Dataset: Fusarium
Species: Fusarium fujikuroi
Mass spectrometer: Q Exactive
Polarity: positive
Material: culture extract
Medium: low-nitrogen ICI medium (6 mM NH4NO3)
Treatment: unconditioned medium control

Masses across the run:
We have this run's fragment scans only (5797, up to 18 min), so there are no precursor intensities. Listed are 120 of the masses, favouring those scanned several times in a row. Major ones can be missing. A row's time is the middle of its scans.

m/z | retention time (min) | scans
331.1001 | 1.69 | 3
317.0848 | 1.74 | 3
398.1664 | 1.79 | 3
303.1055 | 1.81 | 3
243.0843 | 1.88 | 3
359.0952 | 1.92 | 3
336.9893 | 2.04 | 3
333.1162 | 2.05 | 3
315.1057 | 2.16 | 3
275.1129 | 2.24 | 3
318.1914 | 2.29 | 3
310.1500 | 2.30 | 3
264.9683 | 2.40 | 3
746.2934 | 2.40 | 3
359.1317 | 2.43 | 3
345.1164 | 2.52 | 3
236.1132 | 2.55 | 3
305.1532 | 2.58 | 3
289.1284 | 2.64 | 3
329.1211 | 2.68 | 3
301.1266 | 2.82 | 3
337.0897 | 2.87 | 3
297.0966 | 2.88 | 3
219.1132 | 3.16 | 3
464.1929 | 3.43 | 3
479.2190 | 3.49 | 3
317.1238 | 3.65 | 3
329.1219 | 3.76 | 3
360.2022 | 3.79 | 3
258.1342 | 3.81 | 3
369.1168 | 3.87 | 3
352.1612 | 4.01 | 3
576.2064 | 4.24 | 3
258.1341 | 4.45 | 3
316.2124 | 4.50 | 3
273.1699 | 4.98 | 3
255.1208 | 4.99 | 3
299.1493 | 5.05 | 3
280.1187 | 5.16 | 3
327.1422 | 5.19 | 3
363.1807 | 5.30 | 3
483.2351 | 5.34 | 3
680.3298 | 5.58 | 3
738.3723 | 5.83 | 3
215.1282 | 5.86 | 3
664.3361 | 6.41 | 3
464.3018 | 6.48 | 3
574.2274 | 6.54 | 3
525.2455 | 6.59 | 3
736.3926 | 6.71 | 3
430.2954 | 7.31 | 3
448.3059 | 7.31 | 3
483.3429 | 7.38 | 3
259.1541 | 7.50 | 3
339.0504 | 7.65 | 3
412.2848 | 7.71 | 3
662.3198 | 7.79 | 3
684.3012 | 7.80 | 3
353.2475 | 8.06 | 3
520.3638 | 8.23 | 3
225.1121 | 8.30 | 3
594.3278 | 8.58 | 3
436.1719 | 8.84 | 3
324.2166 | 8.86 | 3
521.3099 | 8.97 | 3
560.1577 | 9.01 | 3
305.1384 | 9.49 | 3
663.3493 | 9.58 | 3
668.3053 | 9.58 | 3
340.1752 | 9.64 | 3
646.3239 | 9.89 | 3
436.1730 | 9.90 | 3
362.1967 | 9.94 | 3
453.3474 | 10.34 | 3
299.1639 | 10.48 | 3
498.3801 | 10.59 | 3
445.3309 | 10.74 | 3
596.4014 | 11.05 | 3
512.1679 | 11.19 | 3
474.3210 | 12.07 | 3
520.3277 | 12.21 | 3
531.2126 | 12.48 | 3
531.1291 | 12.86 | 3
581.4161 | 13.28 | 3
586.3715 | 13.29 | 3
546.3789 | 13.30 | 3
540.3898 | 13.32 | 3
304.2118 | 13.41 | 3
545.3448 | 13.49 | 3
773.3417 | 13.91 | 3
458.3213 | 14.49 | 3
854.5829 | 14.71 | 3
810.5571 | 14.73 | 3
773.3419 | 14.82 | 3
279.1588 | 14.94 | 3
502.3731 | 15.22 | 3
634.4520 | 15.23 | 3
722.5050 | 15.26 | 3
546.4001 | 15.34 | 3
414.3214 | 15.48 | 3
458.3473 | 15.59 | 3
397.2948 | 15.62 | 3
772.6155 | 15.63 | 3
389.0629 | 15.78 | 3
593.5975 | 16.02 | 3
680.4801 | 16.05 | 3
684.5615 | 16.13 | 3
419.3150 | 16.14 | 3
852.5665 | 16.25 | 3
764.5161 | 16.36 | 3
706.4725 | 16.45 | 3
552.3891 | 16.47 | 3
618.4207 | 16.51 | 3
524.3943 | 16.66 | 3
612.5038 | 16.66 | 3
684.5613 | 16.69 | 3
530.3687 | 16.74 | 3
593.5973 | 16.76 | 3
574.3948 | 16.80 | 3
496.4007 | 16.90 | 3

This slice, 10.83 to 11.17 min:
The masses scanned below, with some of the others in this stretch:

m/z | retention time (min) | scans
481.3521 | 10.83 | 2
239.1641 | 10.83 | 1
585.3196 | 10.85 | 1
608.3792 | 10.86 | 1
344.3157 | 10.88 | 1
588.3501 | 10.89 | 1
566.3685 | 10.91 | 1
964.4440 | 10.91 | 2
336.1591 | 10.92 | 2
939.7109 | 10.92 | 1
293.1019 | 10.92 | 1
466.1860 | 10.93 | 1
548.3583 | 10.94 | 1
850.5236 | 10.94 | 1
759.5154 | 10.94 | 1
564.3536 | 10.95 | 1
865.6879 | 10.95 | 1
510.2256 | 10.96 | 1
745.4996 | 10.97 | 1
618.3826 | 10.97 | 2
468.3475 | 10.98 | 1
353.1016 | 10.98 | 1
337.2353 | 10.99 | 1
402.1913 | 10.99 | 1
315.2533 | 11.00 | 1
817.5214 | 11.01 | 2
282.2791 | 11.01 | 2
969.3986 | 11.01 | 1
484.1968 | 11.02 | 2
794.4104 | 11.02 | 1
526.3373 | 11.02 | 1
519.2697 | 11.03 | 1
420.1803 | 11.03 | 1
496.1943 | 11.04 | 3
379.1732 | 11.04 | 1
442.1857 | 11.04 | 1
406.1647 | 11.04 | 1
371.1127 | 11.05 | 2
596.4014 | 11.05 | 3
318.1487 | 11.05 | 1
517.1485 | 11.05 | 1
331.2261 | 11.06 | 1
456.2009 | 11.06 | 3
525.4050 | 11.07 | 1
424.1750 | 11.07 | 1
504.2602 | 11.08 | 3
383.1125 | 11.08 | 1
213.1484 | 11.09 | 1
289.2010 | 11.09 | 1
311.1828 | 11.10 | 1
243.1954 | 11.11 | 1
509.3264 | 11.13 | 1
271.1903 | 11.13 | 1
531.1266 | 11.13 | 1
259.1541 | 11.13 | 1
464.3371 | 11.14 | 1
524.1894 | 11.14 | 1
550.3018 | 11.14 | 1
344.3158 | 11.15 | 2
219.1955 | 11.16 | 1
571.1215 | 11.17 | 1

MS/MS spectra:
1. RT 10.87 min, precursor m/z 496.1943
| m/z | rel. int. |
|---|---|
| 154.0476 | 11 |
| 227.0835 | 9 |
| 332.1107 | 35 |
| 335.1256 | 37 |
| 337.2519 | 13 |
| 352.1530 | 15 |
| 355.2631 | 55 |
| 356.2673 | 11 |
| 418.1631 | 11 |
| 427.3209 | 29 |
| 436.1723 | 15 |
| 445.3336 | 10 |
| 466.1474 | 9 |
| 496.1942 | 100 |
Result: C25H31NNaO8+; most likely C25H31NO8 as [M+Na]+. No structure assigned.
Ranked candidates for C25H31NO8 [M+Na]+: 8% CC=C(C=C(C)C=C(C)C=CC=C(C)C(=O)C12OC1C(O)(CCOC(C)=O)NC2=O)C(=O)OC (in silico) | 3% CC=C(C=C(C)C=C(C)C=CC=C(C)C(=O)C1(O)C(=O)NC2(CCOC(C)=O)OC21)C(=O)OC (in silico) | 89% not listed
Peaks: 154.0476 C5H9NNaO3+ | 332.1107 C15H19NNaO6+ | 335.1256 C19H20NaO4+ | 352.1530 C19H23NNaO4+ | 418.1631 C23H25NNaO5+ (loss of C2H6O3) | 436.1723 C23H27NNaO6+ (loss of C2H4O2) | 466.1474 C23H25NNaO8+ (loss of C2H6) | 496.1942 C25H31NNaO8+ precursor

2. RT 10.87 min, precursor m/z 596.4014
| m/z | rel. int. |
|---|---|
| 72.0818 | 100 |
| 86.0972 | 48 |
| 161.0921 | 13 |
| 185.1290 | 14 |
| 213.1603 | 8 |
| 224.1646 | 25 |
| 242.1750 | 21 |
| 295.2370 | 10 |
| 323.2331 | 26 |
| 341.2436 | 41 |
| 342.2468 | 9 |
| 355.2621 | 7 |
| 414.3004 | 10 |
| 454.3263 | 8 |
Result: C30H54N5O7+; most likely C30H53N5O7 as [M+H]+. No structure assigned. This scan alone may not settle the call.
Ranked candidates for C30H53N5O7 [M+H]+: 5% CCCCCCCCC1CC(=O)NCC(=O)NC(C(C)C)C(=O)NC(CC(C)C)C(=O)NC(C)C(=O)NC(C)C(=O)O1 (in silico) | 3% emericellamide D, CCCCCCC(C)C1CC(=O)NCC(=O)NC(C(C)C)C(=O)NC(CC(C)C)C(=O)NC(C)C(=O)NC(C)C(=O)O1 | 3% emericellamide C, CCCCCCCC1OC(=O)C(C)NC(=O)C(C)NC(=O)C(CC(C)C)NC(=O)C(C(C)C)NC(=O)CNC(=O)C1C | 89% not listed
Peaks: 72.0818 C4H10N+ | 86.0972 C5H12N+ | 161.0921 C6H13N2O3+ | 185.1290 C9H17N2O2+ | 213.1603 C11H21N2O2+ | 224.1646 C13H22NO2+ | 242.1750 C13H24NO3+ | 295.2370 C15H29N5O+• | 323.2331 C18H31N2O3+ | 341.2436 C18H33N2O4+ | 355.2621 C19H35N2O4+ | 414.3004 C26H40NO3+

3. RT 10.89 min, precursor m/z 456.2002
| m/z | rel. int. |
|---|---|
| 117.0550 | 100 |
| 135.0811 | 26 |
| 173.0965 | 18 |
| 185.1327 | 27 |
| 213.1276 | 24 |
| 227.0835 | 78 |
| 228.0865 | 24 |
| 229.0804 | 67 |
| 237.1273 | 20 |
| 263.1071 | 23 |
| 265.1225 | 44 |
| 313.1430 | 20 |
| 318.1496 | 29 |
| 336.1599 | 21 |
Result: Ion formula probably C25H30NO7+. This scan alone may not settle the call.
Peaks: 117.0550 C5H9O3+ | 135.0811 C9H11O+ | 173.0965 C12H13O+ | 185.1327 C14H17+ | 213.1276 C15H17O+ | 237.1273 C17H17O+ | 263.1071 C18H15O2+ | 265.1225 C18H17O2+ | 313.1430 C19H21O4+ | 318.1496 C21H20NO2+ | 336.1599 C21H22NO3+

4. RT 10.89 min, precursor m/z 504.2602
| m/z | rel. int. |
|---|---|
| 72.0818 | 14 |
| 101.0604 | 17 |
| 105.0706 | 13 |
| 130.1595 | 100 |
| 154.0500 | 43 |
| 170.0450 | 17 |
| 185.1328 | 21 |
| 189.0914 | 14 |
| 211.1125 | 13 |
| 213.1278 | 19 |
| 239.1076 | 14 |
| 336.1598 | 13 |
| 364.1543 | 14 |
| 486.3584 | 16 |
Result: C27H38NO8+; most likely C27H37NO8 as [M+H]+. No structure assigned. This scan alone may not settle the call.
Peaks: 72.0818 C4H10N+ | 101.0604 C5H9O2+ | 105.0706 C8H9+ | 130.1595 C8H20N+ | 154.0500 C7H8NO3+ | 170.0450 C7H8NO4+ | 185.1328 C14H17+ | 189.0914 C12H13O2+ | 211.1125 C15H15O+ | 213.1278 C15H17O+ | 239.1076 C16H15O2+ | 336.1598 C18H24O6+• | 364.1543 C19H24O7+•

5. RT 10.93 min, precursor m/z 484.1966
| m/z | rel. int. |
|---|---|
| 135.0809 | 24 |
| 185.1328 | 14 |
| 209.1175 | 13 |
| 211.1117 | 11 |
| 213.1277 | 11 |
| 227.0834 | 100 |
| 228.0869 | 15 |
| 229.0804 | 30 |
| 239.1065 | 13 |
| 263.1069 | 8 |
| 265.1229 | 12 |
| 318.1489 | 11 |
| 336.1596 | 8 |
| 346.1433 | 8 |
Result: C26H30NO8+; most likely C26H29NO8 as [M+H]+. No structure assigned.
Peaks: 135.0809 C9H11O+ | 185.1328 C14H17+ | 209.1175 C12H17O3+ | 211.1117 C15H15O+ | 213.1277 C15H17O+ | 239.1065 C16H15O2+ | 263.1069 C18H15O2+ | 265.1229 C18H17O2+ | 318.1489 C21H20NO2+ | 336.1596 C21H22NO3+ | 346.1433 C22H20NO3+

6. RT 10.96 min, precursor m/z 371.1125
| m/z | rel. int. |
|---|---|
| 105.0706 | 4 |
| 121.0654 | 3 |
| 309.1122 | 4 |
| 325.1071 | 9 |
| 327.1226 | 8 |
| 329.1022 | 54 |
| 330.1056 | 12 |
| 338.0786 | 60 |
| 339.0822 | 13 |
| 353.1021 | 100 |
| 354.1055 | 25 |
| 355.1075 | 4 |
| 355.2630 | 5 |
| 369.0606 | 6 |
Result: C20H19O7+; most likely C20H18O7 as [M+H]+. No structure assigned.
Peaks: 105.0706 C8H9+ | 309.1122 C19H17O4+ (loss of CH2O3) | 325.1071 C19H17O5+ (loss of CH2O2) | 327.1226 C19H19O5+ (loss of CO2) | 329.1022 C18H17O6+ (loss of C2H2O) | 338.0786 C19H14O6+• | 353.1021 C20H17O6+ (loss of H2O)

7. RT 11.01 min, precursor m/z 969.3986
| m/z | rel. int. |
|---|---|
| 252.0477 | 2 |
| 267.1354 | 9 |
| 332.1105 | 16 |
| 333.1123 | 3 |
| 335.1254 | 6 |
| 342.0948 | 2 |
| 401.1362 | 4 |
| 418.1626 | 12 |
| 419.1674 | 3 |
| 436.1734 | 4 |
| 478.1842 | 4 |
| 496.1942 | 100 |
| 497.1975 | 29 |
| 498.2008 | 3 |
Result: Ion formula probably C50H62N2NaO16+.
Peaks: 332.1105 C15H19NNaO6+

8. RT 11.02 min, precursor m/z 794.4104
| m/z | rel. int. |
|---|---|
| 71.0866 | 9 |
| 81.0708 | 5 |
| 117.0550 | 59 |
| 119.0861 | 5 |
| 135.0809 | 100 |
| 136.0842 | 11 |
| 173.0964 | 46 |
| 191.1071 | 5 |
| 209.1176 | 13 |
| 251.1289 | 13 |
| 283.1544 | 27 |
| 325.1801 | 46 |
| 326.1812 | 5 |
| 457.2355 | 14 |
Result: C44H60NO12+; most likely C44H56O12 as [M+NH4]+. No structure assigned.
Ranked candidates for C44H56O12 [M+NH4]+: 12% CC(=O)OCC(O)COc1ccc(C(C)(C)c2ccc(OCC(O)COc3ccc(C(C)(C)c4ccc(OCC(O)COCC(O)CO)cc4)cc3)cc2)cc1 (in silico) | 88% not listed
Peaks: 71.0866 C5H11+ | 81.0708 C6H9+ | 117.0550 C5H9O3+ | 119.0861 C9H11+ | 135.0809 C9H11O+ | 173.0964 C12H13O+ | 191.1071 C12H15O2+ | 209.1176 C12H17O3+ | 251.1289 C14H19O4+ | 283.1544 C15H23O5+ | 325.1801 C21H25O3+

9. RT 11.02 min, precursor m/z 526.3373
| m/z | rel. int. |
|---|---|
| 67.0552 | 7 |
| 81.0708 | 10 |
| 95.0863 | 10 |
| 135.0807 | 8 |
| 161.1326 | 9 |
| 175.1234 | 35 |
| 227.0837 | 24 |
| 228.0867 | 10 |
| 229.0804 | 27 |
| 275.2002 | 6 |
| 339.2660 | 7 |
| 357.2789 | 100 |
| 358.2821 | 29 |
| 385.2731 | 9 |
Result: Small ions: 161.1326 C12H17+, 95.0863 C7H11+, 81.0708 C6H9+, 67.0552 C5H7+. No confident formula. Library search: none.

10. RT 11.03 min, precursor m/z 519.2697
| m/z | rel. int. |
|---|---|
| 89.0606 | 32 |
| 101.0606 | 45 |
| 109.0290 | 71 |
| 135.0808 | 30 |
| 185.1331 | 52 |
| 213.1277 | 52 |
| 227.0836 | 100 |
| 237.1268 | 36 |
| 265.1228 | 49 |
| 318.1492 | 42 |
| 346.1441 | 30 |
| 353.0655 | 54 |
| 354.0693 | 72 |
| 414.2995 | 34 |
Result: Small ions: 109.0290 C6H5O2+, 101.0606 C5H9O2+, 89.0606 C4H9O2+. Often a marker: 89.0606 (polyethylene glycol unit); isomers are possible. No confident formula. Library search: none.

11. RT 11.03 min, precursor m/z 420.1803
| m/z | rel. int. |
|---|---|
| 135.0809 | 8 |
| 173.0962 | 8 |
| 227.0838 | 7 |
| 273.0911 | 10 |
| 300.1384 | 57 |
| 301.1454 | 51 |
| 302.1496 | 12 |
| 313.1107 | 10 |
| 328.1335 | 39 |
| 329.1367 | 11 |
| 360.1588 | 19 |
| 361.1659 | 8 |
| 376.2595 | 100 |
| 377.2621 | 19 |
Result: C25H26NO5+; most likely C25H25NO5 as [M+H]+. No structure assigned. This scan alone may not settle the call.
Peaks: 135.0809 C9H11O+ | 173.0962 C12H13O+ | 273.0911 C19H13O2+ | 300.1384 C21H18NO+ | 301.1454 C18H21O4+ | 313.1107 C21H15NO2+• | 328.1335 C22H18NO2+ (loss of C3H8O3) | 360.1588 C23H22NO3+ (loss of C2H4O2)

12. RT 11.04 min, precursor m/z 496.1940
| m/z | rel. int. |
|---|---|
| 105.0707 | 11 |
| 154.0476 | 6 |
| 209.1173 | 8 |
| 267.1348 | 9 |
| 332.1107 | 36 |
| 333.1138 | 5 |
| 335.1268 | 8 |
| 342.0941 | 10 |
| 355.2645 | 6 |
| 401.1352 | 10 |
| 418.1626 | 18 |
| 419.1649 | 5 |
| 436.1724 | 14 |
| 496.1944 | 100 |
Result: C25H31NNaO8+; most likely C25H31NO8 as [M+Na]+. No structure assigned.
Peaks: 105.0707 C8H9+ | 154.0476 C5H9NNaO3+ | 209.1173 C12H17O3+ | 267.1348 C16H20NaO2+ | 332.1107 C15H19NNaO6+ | 335.1268 C19H20NaO4+ | 342.0941 C16H17NNaO6+ | 418.1626 C23H25NNaO5+ (loss of C2H6O3) | 436.1724 C23H27NNaO6+ (loss of C2H4O2) | 496.1944 C25H31NNaO8+ precursor

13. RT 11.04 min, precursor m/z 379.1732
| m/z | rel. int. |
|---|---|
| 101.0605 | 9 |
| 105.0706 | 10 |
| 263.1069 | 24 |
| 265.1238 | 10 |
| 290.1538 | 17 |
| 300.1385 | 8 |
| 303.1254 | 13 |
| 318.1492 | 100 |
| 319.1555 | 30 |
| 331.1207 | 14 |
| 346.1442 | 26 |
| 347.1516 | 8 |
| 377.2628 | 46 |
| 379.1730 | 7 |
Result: Reads as metal adduct ion.

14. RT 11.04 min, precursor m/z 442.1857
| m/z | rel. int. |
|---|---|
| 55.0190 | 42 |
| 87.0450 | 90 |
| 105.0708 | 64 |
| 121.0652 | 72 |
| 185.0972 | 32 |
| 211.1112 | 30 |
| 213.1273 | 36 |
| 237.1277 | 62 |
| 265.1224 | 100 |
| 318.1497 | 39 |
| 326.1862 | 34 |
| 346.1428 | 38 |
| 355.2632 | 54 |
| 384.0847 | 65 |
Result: C24H28NO7+; most likely C24H27NO7 as [M+H]+. No structure assigned.
Peaks: 55.0190 C3H3O+ | 87.0450 C4H7O2+ | 105.0708 C8H9+ | 121.0652 C8H9O+ | 185.0972 C13H13O+ | 211.1112 C15H15O+ | 213.1273 C15H17O+ | 237.1277 C17H17O+ | 265.1224 C18H17O2+ | 318.1497 C21H20NO2+

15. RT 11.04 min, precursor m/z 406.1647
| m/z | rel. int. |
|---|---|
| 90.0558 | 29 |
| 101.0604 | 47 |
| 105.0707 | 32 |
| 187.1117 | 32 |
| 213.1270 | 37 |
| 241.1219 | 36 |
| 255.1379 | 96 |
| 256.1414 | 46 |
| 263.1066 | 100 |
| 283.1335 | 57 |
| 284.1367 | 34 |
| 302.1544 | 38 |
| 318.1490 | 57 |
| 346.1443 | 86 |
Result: Precursor loses C2H4O2 to 346.1443. Small ions: 105.0707 C8H9+, 101.0604 C5H9O2+, 90.0558 C3H8NO2+. Formula candidates: C16H28N3O7S+, score 0.10. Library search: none.

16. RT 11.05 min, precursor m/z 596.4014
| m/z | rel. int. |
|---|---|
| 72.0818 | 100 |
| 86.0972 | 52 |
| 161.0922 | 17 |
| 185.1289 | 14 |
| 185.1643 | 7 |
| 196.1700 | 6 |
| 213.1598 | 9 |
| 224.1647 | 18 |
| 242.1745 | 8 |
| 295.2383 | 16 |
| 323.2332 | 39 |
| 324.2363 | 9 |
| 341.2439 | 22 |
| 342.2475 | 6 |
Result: C30H54N5O7+; most likely C30H53N5O7 as [M+H]+. No structure assigned. This scan alone may not settle the call.
Peaks: 72.0818 C4H10N+ | 86.0972 C5H12N+ | 161.0922 C6H13N2O3+ | 185.1289 C9H17N2O2+ | 196.1700 C12H22NO+ | 213.1598 C11H21N2O2+ | 224.1647 C13H22NO2+ | 295.2383 C17H31N2O2+ | 323.2332 C18H31N2O3+ | 341.2439 C18H33N2O4+

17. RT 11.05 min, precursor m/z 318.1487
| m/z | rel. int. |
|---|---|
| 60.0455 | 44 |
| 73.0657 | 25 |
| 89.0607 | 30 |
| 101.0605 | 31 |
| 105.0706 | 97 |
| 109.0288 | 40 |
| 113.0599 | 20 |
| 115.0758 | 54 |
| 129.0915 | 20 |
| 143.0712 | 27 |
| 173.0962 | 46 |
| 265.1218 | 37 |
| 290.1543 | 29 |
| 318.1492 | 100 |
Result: Ion formula C21H20NO2+; adduct and structure open. Another ion of the same compound would help confirm this.
Peaks: 60.0455 C2H6NO+ | 73.0657 C4H9O+ | 101.0605 C5H9O2+ | 105.0706 C8H9+ | 109.0288 C6H5O2+ | 113.0599 C6H9O2+ | 115.0758 C6H11O2+ | 129.0915 C7H13O2+ | 173.0962 C12H13O+ | 265.1218 C18H17O2+ (loss of C3H3N) | 290.1543 C20H20NO+ (loss of CO) | 318.1492 C21H20NO2+ precursor

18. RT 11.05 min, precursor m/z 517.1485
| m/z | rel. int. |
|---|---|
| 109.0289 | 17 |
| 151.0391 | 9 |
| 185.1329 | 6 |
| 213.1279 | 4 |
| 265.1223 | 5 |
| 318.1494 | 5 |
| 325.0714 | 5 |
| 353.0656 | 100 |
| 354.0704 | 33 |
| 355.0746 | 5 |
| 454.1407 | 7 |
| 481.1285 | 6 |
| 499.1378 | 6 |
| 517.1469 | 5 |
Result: C29H25O9+; most likely C29H24O9 as [M+H]+. No structure assigned.
Peaks: 109.0289 C6H5O2+ | 151.0391 C8H7O3+ | 185.1329 C14H17+ | 213.1279 C15H17O+ | 265.1223 C18H17O2+ | 325.0714 C18H13O6+ | 353.0656 C19H13O7+ | 481.1285 C29H21O7+ (loss of 2 H2O) | 499.1378 C29H23O8+ (loss of H2O) | 517.1469 C29H25O9+ precursor

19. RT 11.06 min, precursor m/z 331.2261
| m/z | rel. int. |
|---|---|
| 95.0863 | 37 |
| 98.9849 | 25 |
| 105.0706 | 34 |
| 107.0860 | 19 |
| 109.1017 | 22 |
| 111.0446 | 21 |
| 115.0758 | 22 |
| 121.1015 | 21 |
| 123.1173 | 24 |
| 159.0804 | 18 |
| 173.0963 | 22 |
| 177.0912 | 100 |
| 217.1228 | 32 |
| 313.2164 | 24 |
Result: Ion formula C21H31O3+; adduct and structure open.
Peaks: 95.0863 C7H11+ | 105.0706 C8H9+ | 107.0860 C8H11+ | 109.1017 C8H13+ | 111.0446 C6H7O2+ | 115.0758 C6H11O2+ | 121.1015 C9H13+ | 123.1173 C9H15+ | 159.0804 C11H11O+ | 173.0963 C12H13O+ | 177.0912 C11H13O2+ | 217.1228 C14H17O2+ | 313.2164 C21H29O2+ (loss of H2O)

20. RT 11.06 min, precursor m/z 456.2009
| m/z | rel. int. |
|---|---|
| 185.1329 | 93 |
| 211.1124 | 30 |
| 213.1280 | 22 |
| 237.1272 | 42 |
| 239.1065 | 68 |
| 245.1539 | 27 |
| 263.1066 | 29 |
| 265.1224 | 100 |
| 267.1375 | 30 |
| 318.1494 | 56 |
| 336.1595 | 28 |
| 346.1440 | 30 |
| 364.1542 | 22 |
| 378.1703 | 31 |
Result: C25H30NO7+; most likely C25H29NO7 as [M+H]+. No structure assigned.
Peaks: 185.1329 C14H17+ | 211.1124 C15H15O+ | 213.1280 C15H17O+ | 237.1272 C17H17O+ | 239.1065 C16H15O2+ | 245.1539 C16H21O2+ | 263.1066 C18H15O2+ | 265.1224 C18H17O2+ | 267.1375 C18H19O2+ | 318.1494 C21H20NO2+ | 336.1595 C21H22NO3+ | 346.1440 C22H20NO3+ | 364.1542 C22H22NO4+ (loss of C3H8O3) | 378.1703 C23H24NO4+ (loss of C2H6O3)

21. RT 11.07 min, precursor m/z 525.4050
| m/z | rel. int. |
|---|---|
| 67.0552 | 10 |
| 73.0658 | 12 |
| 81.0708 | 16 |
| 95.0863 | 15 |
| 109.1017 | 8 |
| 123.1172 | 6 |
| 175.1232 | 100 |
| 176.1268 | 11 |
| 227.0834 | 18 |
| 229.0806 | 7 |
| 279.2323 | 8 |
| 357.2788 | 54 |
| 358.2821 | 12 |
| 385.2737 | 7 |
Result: Small ions: 123.1172 C9H15+, 109.1017 C8H13+, 95.0863 C7H11+, 81.0708 C6H9+, 73.0658 C4H9O+, 67.0552 C5H7+. Formula candidates: C33H53N2O3+, score 0.44. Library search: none.

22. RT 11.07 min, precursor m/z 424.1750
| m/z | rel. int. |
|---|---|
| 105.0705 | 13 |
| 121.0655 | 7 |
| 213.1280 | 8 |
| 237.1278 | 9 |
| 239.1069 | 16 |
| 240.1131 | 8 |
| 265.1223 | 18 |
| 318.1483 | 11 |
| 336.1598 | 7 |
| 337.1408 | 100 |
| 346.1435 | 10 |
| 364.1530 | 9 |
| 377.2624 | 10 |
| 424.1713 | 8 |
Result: Ion formula probably C24H26NO6+. Another ion of the same compound would help confirm this.

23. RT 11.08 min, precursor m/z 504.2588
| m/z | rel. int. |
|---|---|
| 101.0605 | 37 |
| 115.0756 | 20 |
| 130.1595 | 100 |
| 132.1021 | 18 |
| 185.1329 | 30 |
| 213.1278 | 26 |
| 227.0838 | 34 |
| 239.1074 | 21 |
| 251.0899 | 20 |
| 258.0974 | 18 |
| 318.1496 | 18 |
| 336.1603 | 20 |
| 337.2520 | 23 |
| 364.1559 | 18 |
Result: C27H38NO8+; most likely C27H37NO8 as [M+H]+. No structure assigned.
Peaks: 101.0605 C5H9O2+ | 115.0756 C6H11O2+ | 130.1595 C8H20N+ | 132.1021 C6H14NO2+ | 185.1329 C14H17+ | 213.1278 C15H17O+ | 239.1074 C16H15O2+ | 258.0974 C11H16NO6+ | 337.2520 C24H33O+

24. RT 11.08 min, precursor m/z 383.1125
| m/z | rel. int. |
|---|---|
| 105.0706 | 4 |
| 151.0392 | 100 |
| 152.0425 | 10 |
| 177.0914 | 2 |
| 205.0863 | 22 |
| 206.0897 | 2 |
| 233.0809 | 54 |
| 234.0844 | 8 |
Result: C21H19O7+; most likely C21H18O7 as [M+H]+. No structure assigned.
Ranked candidates: 32% mitorubrin, CC=CC1=CC2=CC(=O)C(C)(OC(=O)c3c(C)cc(O)cc3O)C(=O)C2=CO1 as [M+H]+ | 6% Talaraculone F, Cc1cc(O)cc(O)c1C(=O)OC1C2=COC(C=CCO)=CC2=CC(=O)C1(C)O as [M+H-H2O]+ | 5% Purpurquinone C, CC=CC1=CC2=CC(=O)C(C)(OC(=O)c3c(C)cc(O)cc3O)C(=O)C2(O)CO1 as [M+H-H2O]+ | 57% not listed
Peaks: 105.0706 C8H9+ | 151.0392 C8H7O3+ | 205.0863 C12H13O3+ | 233.0809 C13H13O4+

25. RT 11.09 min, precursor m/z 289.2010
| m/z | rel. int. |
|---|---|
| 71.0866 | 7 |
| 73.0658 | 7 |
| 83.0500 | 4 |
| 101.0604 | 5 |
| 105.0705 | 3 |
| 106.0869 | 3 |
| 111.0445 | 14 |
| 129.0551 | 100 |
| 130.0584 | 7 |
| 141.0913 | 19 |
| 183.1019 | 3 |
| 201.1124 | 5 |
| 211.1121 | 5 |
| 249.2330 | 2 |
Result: C15H29O5+; most likely C15H28O5 as [M+H]+. No structure assigned.
Peaks: 71.0866 C5H11+ | 73.0658 C4H9O+ | 83.0500 C5H7O+ | 101.0604 C5H9O2+ | 111.0445 C6H7O2+ | 129.0551 C6H9O3+ | 141.0913 C8H13O2+ | 201.1124 C10H17O4+ (loss of C5H12O)

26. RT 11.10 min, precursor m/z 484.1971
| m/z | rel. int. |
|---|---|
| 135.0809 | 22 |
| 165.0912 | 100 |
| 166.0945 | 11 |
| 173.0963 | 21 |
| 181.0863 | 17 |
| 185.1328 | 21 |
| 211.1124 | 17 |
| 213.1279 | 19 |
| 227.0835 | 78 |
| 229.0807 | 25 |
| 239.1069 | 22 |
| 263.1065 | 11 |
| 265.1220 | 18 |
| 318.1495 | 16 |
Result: C26H30NO8+; most likely C26H29NO8 as [M+H]+. No structure assigned. This scan alone may not settle the call.
Peaks: 135.0809 C9H11O+ | 165.0912 C10H13O2+ | 173.0963 C12H13O+ | 181.0863 C10H13O3+ | 185.1328 C14H17+ | 211.1124 C15H15O+ | 213.1279 C15H17O+ | 239.1069 C16H15O2+ | 263.1065 C18H15O2+ | 265.1220 C18H17O2+ | 318.1495 C21H20NO2+

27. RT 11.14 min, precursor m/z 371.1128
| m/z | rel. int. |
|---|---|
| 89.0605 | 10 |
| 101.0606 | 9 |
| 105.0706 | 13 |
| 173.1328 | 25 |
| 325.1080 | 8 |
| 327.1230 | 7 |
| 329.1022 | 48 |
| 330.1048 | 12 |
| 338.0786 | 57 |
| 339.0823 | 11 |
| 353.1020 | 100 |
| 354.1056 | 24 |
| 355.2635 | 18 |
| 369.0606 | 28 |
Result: Ion formula C20H19O7+; adduct and structure open.
Peaks: 89.0605 C4H9O2+ | 101.0606 C5H9O2+ | 105.0706 C8H9+ | 325.1080 C19H17O5+ (loss of CH2O2) | 327.1230 C19H19O5+ (loss of CO2) | 329.1022 C18H17O6+ (loss of C2H2O) | 338.0786 C19H14O6+• | 353.1020 C20H17O6+ (loss of H2O)

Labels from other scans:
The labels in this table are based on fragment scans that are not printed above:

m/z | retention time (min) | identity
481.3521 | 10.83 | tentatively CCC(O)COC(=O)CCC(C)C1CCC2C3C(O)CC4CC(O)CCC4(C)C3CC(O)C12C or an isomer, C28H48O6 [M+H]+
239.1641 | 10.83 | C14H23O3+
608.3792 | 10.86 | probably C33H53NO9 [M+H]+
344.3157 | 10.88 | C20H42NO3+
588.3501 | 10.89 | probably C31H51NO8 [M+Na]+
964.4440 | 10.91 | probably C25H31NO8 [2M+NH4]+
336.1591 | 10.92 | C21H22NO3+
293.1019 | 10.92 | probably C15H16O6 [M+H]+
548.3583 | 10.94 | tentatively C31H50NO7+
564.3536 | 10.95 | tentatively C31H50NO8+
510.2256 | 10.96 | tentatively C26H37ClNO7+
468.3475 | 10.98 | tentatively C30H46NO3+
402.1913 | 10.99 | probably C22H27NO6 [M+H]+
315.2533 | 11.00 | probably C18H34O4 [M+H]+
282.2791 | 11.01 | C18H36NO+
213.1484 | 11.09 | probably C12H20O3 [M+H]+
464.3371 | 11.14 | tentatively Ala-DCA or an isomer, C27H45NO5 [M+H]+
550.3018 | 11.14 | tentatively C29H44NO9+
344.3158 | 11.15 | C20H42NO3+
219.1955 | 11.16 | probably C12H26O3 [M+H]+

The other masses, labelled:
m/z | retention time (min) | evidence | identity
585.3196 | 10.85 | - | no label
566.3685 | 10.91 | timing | probably [M+H]+ of the molecule that gives 588.3501 (C31H51NO8)
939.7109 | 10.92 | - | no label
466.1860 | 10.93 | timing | probably [M+H-H2O]+ of the molecule that gives 484.1968 (C26H29NO8)
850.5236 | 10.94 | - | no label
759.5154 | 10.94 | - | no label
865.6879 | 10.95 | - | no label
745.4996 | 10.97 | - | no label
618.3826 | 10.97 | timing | probably [M+Na]+ of the molecule that gives 596.4014 (C30H53N5O7)
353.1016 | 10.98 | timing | probably [M+H-H2O]+ of the molecule that gives 371.1127 (C20H18O7)
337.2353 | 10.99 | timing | probably [M+Na]+ of the molecule that gives 315.2533 (C18H34O4)
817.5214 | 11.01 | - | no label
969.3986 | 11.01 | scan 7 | tentatively C50H62N2NaO16+
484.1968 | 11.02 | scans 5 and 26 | probably C26H29NO8 [M+H]+
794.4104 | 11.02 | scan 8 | probably C44H56O12 [M+NH4]+
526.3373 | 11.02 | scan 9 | no label
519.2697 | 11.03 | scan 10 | no label
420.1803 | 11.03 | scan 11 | probably C25H25NO5 [M+H]+
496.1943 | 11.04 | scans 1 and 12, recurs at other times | probably C25H31NO8 [M+Na]+ (perhaps background, or a peak's tail)
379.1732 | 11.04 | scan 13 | probably a metal adduct ion
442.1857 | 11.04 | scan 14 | probably C24H27NO7 [M+H]+
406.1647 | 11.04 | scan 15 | no label
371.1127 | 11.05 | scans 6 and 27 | probably C20H18O7 [M+H]+
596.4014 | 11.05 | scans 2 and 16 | probably C30H53N5O7 [M+H]+
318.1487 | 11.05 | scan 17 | probably C21H20NO2+
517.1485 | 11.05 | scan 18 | probably C29H24O9 [M+H]+
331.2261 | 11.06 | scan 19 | C21H31O3+
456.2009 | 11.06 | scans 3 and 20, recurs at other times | probably C25H29NO7 [M+H]+ (perhaps background, or a peak's tail)
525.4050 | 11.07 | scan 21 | no label
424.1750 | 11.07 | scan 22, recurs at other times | tentatively C24H26NO6+ (perhaps background, or a peak's tail)
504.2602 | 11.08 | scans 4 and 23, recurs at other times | probably C27H37NO8 [M+H]+ (perhaps background, or a peak's tail)
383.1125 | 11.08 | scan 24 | probably C21H18O7 [M+H]+
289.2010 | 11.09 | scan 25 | probably C15H28O5 [M+H]+
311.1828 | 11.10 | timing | probably [M+Na]+ of the molecule that gives 289.2010 (C15H28O5)
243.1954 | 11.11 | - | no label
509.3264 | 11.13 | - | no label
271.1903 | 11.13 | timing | probably [M+H-H2O]+ of the molecule that gives 289.2010 (C15H28O5)
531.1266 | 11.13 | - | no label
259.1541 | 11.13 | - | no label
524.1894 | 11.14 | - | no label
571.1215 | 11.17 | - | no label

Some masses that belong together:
- At 10.89 min, 2 masses probably come from one molecule, C31H51NO8: 588.3501 [M+Na]+ and 566.3685 [M+H]+.
- At 11.00 min, 2 masses probably come from one molecule, C18H34O4: 315.2533 [M+H]+ and 337.2353 [M+Na]+.
- At 11.02 min, 2 masses probably come from one molecule, C26H29NO8: 484.1968 [M+H]+ and 466.1860 [M+H-H2O]+.
- At 11.05 min, 2 masses probably come from one molecule, C20H18O7: 371.1127 [M+H]+ and 353.1016 [M+H-H2O]+.
- At 11.05 min, 2 masses probably come from one molecule, C30H53N5O7: 596.4014 [M+H]+ and 618.3826 [M+Na]+.
- At 11.09 min, 3 masses probably come from one molecule, C15H28O5: 289.2010 [M+H]+, 311.1828 [M+Na]+ and 271.1903 [M+H-H2O]+.